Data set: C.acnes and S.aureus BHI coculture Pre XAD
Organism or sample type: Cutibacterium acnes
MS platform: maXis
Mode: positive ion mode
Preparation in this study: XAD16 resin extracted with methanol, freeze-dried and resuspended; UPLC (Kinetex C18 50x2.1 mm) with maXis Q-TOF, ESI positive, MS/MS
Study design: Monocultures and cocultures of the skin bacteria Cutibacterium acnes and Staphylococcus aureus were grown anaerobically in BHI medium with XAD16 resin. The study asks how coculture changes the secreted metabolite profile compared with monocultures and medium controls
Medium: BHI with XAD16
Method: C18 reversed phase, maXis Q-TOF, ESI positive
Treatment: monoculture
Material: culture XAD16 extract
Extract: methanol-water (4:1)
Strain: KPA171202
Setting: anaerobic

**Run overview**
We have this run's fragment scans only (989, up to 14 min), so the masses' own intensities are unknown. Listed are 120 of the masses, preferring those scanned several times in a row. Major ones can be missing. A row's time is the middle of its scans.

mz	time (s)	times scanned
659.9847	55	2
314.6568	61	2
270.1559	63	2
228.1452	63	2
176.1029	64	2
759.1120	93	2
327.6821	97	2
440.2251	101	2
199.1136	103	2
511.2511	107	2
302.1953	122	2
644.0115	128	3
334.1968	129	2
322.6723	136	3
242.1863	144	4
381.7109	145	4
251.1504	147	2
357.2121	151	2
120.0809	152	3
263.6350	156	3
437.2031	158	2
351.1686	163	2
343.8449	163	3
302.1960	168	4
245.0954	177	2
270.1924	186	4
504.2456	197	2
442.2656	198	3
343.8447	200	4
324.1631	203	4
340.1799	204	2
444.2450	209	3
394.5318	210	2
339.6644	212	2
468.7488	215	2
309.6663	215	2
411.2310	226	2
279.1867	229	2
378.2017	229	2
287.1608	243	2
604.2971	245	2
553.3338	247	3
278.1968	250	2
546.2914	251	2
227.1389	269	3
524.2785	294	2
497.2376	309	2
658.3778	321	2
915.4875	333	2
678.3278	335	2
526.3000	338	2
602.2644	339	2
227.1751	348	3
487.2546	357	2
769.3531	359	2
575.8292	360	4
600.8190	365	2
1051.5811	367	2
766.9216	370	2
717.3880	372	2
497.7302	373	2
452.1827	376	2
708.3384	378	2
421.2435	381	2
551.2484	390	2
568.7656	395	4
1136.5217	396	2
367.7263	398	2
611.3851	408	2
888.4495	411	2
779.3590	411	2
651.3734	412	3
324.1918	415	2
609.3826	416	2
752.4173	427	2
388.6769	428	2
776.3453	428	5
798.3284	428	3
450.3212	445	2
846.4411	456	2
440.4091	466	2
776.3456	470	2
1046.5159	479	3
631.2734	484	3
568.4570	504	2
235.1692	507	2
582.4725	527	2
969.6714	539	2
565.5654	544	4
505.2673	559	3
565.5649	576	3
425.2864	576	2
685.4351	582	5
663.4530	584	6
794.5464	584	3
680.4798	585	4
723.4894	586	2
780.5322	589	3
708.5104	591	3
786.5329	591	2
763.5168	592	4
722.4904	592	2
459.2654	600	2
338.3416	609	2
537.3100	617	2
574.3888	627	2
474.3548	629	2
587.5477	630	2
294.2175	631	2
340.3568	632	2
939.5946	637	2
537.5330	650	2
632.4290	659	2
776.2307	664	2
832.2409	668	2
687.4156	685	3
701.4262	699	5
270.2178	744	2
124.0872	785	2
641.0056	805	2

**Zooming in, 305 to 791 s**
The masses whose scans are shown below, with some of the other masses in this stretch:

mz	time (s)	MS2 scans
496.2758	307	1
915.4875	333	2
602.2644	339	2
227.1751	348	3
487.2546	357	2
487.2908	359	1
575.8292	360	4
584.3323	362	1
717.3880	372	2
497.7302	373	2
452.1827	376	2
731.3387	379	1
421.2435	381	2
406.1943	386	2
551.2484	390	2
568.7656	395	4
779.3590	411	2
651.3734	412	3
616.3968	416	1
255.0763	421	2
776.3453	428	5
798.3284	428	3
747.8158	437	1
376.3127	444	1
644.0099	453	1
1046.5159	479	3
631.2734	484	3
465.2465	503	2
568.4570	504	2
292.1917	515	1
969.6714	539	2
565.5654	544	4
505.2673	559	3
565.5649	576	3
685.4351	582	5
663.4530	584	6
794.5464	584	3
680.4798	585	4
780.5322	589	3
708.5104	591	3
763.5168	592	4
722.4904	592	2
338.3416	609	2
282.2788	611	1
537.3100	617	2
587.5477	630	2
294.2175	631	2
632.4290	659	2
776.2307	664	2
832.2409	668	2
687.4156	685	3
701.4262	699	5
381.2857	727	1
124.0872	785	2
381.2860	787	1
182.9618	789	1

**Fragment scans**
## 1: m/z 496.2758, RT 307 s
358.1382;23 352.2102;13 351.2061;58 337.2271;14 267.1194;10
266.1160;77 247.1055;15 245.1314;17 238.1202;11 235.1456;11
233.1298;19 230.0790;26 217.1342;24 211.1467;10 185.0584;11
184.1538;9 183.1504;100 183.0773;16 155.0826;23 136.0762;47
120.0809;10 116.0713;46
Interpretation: Likely formula C23H37N5O7 ([M+H]+, ion C23H38N5O7+).
Peak formulas, by exact mass: m/z 116.0713 C5H10NO2+; m/z 120.0809 C8H10N+; m/z 136.0762 C8H10NO+; m/z 183.0773 C8H11N2O3+; m/z 185.0584 C10H7N3O+•; m/z 217.1342 C13H17N2O+; m/z 245.1314 C19H17+; m/z 337.2271 C22H29N2O+; m/z 351.2061 C22H27N2O2+
Possible structures for C23H37N5O7 [M+H]+ (probability): CCC(C)C(NC(=O)C1CCCN1C(=O)CNC(=O)C1CCC(=O)N1)C(=O)NC(C(=O)O)C(C)C (in silico) 0.08; CC(C)CC(NC(=O)C1CCCN1C(=O)CNC(=O)C1CCC(=O)N1)C(=O)NC(C(=O)O)C(C)C (in silico) 0.05; not listed 0.87

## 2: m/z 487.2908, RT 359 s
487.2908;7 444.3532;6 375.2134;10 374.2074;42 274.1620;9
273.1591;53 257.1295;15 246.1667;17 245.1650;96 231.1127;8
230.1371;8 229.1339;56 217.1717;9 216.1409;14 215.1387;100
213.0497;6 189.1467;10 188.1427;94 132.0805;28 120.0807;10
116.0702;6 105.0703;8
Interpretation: Likely formula C26H38N4O5 ([M+H]+, ion C26H39N4O5+).
Peak formulas, by exact mass: m/z 105.0703 C8H9+; m/z 116.0702 C5H10NO2+; m/z 120.0807 C8H10N+; m/z 132.0805 C9H10N+; m/z 188.1427 C13H18N+; m/z 213.0497 C8H9N2O5+; m/z 215.1387 C10H19N2O3+; m/z 229.1339 C14H17N2O+; m/z 231.1127 C13H15N2O2+; m/z 245.1650 C15H21N2O+; m/z 257.1295 C15H17N2O2+; m/z 273.1591 C16H21N2O2+; m/z 374.2074 C20H28N3O4+ (loss of C6H11NO); m/z 487.2908 C26H39N4O5+ precursor

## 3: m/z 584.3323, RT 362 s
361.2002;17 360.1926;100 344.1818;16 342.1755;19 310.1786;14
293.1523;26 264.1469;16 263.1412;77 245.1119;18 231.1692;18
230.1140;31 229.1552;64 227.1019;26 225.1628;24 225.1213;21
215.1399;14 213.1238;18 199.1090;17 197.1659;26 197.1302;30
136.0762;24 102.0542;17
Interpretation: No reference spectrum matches. Formula: undetermined. Fragments with one fitting formula: 136.0762 C8H10NO+, 102.0542 C4H8NO2+.

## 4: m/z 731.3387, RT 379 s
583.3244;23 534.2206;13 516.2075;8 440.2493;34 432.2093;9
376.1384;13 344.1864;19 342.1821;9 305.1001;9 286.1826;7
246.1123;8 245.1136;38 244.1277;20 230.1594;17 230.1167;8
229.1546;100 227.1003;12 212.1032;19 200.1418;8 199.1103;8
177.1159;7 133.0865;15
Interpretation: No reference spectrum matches. Formula: undetermined. Fragments with one fitting formula: 133.0865 C6H13O3+.

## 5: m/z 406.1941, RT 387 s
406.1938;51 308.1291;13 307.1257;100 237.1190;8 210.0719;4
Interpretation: Likely formula C18H29N3O6 ([M+Na]+, ion C18H29N3NaO6+).
Peak formulas, by exact mass: m/z 210.0719 C5H12N3O6+ (loss of C13H17Na); m/z 307.1257 C13H20N2NaO5+ (loss of C5H9NO); m/z 406.1938 C18H29N3NaO6+ precursor

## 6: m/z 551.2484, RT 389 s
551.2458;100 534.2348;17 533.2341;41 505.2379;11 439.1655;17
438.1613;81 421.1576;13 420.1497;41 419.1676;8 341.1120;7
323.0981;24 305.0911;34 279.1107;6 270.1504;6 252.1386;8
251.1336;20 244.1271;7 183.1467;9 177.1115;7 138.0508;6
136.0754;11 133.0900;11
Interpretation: Level 4: C30H32F2N4O4 | [M+H]+.
Peak formulas, by exact mass: m/z 136.0754 C8H10NO+; m/z 305.0911 C18H13N2O3+; m/z 323.0981 C19H13F2N2O+; m/z 341.1120 C24H15F2+; m/z 421.1576 C24H22FN2O4+ (loss of C6H11FN2); m/z 505.2379 C29H32FN3O4+•; m/z 533.2341 C30H31F2N4O3+ (loss of H2O); m/z 551.2458 C30H33F2N4O4+ precursor

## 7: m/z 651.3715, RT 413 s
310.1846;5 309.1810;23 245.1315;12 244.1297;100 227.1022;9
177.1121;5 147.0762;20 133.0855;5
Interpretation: The ion is C31H51N6O9+.
Peak formulas, by exact mass: m/z 147.0762 C5H11N2O3+; m/z 227.1022 C10H15N2O4+; m/z 244.1297 C10H18N3O4+

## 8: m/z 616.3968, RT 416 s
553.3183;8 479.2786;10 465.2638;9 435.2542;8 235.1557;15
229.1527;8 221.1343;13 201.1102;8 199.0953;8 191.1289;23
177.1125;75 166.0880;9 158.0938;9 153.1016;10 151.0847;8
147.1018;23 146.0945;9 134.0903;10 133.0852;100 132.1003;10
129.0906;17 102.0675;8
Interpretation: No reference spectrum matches. Formula: undetermined. Fragments with one fitting formula: 147.1018 C7H15O3+.

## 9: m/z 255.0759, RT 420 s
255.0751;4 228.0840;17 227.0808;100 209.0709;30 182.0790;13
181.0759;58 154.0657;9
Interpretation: The ion is C14H11N2O3+.
Peak formulas, by exact mass: m/z 154.0657 C11H8N+ (loss of C3H3NO3); m/z 181.0759 C12H9N2+ (loss of C2H2O3); m/z 209.0709 C13H9N2O+ (loss of CH2O2); m/z 227.0808 C13H11N2O2+ (loss of CO); m/z 255.0751 C14H11N2O3+ precursor

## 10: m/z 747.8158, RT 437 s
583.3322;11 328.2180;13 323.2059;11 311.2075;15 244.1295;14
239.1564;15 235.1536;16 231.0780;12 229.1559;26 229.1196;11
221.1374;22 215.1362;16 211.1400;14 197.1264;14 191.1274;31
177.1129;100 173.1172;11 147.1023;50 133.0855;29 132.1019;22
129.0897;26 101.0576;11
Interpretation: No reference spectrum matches. Formula: undetermined. Fragments with one fitting formula: 173.1172 C9H17O3+, 147.1023 C7H15O3+, 132.1019 C6H14NO2+.

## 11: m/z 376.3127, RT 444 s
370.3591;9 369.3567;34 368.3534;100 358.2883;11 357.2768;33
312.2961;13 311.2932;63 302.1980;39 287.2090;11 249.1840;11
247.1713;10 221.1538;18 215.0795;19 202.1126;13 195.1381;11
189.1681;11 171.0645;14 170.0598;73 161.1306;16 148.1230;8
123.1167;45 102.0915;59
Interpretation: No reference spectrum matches. Formula: undetermined. Fragments with one fitting formula: 123.1167 C9H15+, 102.0915 C5H12NO+.

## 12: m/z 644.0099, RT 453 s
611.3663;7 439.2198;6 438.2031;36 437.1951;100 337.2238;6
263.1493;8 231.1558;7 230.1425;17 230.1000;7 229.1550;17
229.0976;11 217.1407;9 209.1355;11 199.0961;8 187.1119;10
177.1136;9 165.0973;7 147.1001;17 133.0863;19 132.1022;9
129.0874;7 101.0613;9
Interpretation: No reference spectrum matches. Formula: undetermined. Fragments with one fitting formula: 133.0863 C6H13O3+, 132.1022 C6H14NO2+.

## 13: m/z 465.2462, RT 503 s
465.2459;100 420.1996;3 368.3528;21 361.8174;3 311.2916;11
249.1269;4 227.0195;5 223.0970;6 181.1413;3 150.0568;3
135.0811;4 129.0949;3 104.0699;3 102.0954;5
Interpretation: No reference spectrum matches. Formula: undetermined. Fragments with one fitting formula: 135.0811 C9H11O+, 104.0699 C4H10NO2+.

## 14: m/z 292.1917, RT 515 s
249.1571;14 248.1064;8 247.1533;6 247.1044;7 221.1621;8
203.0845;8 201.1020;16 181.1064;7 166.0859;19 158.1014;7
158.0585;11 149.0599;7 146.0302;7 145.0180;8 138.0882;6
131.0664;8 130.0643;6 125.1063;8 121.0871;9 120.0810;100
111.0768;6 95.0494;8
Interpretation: Tentatively Phe-C8:0, CCCCCCCC(=O)NC(Cc1ccccc1)C(=O)O or a related isomer (C17H25NO3, [M+H]+). Likely class: Carboxylic acids and derivatives.
Peak formulas, by exact mass: m/z 95.0494 C6H7O+ (loss of C11H19NO2); m/z 120.0810 C8H10N+ (loss of C9H16O3); m/z 130.0643 C9H8N+ (loss of C8H18O3); m/z 149.0599 C9H9O2+ (loss of C8H17NO); m/z 166.0859 C9H12NO2+ (loss of C8H14O)
Possible structures for C17H25NO3 [M+H]+ (probability): Phe-C8:0, CCCCCCCC(=O)NC(Cc1ccccc1)C(=O)O 0.42; not listed 0.58

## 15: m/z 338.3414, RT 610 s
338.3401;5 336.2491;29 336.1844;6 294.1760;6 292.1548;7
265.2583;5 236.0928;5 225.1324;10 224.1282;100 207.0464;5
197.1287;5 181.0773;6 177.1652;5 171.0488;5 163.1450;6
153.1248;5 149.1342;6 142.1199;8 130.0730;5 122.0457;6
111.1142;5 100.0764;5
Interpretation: Ion formula probably C22H44NO+. The call may need more than this one scan. Some main peaks are unassigned, so the spectrum may be mixed.

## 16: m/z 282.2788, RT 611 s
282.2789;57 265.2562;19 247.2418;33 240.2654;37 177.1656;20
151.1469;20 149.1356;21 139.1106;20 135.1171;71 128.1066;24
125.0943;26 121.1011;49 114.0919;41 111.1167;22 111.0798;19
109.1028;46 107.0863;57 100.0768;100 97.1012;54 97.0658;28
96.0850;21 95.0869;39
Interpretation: Ion formula probably C18H36NO+. Possibly formed in the source.

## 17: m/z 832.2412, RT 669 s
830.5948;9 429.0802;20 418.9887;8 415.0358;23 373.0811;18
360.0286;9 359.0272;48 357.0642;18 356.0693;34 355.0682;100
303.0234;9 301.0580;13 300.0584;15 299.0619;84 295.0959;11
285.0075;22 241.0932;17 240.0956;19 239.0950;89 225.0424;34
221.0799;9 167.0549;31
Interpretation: Reads as siloxane background ion.

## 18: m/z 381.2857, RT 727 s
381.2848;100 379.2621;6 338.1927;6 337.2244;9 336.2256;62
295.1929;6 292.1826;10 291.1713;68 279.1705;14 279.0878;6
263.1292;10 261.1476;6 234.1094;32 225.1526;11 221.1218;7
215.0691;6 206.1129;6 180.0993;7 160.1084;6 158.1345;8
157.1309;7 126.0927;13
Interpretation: Ion formula probably C20H37N4O3+.

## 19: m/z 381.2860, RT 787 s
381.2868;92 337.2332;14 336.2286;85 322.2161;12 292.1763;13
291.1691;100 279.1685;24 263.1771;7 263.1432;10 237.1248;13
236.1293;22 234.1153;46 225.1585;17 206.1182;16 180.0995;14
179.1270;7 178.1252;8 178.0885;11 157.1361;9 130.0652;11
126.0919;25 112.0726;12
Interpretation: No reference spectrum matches. Formula: undetermined. Mass differences fit C2H7N to 336.2286. Fragments with one fitting formula: 130.0652 C9H8N+, 126.0919 C7H12NO+.

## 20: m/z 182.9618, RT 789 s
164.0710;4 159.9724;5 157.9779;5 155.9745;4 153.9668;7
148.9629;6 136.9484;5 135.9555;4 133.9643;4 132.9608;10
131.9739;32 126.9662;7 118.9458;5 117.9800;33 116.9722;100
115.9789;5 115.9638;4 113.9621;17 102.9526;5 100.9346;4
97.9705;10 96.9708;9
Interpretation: Reads as inorganic or metal-containing ion.

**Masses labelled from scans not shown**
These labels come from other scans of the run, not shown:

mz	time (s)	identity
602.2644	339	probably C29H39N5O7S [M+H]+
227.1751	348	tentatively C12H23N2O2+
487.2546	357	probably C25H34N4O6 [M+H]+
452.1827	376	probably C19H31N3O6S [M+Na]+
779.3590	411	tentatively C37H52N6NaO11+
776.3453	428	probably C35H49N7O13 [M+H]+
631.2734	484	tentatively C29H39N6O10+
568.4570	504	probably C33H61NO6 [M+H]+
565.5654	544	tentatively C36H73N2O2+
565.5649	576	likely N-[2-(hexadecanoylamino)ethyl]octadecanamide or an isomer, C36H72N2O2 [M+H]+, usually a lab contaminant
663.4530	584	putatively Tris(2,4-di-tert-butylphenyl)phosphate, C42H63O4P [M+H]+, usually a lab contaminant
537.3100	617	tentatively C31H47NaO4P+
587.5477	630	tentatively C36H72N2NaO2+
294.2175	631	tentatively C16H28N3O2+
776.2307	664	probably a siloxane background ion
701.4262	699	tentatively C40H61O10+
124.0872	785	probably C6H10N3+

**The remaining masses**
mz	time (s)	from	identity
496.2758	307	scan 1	probably C23H37N5O7 [M+H]+
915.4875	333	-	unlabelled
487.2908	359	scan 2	probably C26H38N4O5 [M+H]+
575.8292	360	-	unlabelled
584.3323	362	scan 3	unlabelled
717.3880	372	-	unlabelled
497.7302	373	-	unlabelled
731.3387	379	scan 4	unlabelled
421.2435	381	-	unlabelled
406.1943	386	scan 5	probably C18H29N3O6 [M+Na]+
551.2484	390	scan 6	probably C30H32F2N4O4 [M+H]+
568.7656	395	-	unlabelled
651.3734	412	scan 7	C31H51N6O9+
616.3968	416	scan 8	unlabelled
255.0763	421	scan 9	C14H11N2O3+
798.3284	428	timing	probably [M+Na]+ of the molecule that gives 776.3453 (C35H49N7O13)
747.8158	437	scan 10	unlabelled
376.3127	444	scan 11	unlabelled
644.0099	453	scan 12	unlabelled
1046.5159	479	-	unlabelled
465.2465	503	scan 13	unlabelled
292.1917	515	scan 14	tentatively Phe-C8:0 or an isomer, C17H25NO3 [M+H]+
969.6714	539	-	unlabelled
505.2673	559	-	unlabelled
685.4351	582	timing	probably [M+Na]+ of the molecule that gives 663.4530 (putatively Tris(2,4-di-tert-butylphenyl)phosphate), usually a lab contaminant
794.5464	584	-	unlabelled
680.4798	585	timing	probably [M+NH4]+ of the molecule that gives 663.4530 (putatively Tris(2,4-di-tert-butylphenyl)phosphate), usually a lab contaminant
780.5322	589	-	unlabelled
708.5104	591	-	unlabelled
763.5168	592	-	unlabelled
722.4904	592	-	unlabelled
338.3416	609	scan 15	tentatively C22H44NO+ (the spectrum may be mixed)
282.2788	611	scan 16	tentatively C18H36NO+
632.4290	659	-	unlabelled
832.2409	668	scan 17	probably a siloxane background ion
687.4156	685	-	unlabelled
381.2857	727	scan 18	tentatively C20H37N4O3+
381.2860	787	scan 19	unlabelled
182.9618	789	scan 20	probably an inorganic or metal-containing ion

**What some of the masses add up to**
- At 428 s, 2 masses probably come from one molecule, C35H49N7O13: 776.3453 [M+H]+ and 798.3284 [M+Na]+.
- At 584 s, 3 masses probably come from one molecule, putatively Tris(2,4-di-tert-butylphenyl)phosphate (C42H63O4P), usually a lab contaminant: 663.4530 [M+H]+, 685.4351 [M+Na]+ and 680.4798 [M+NH4]+.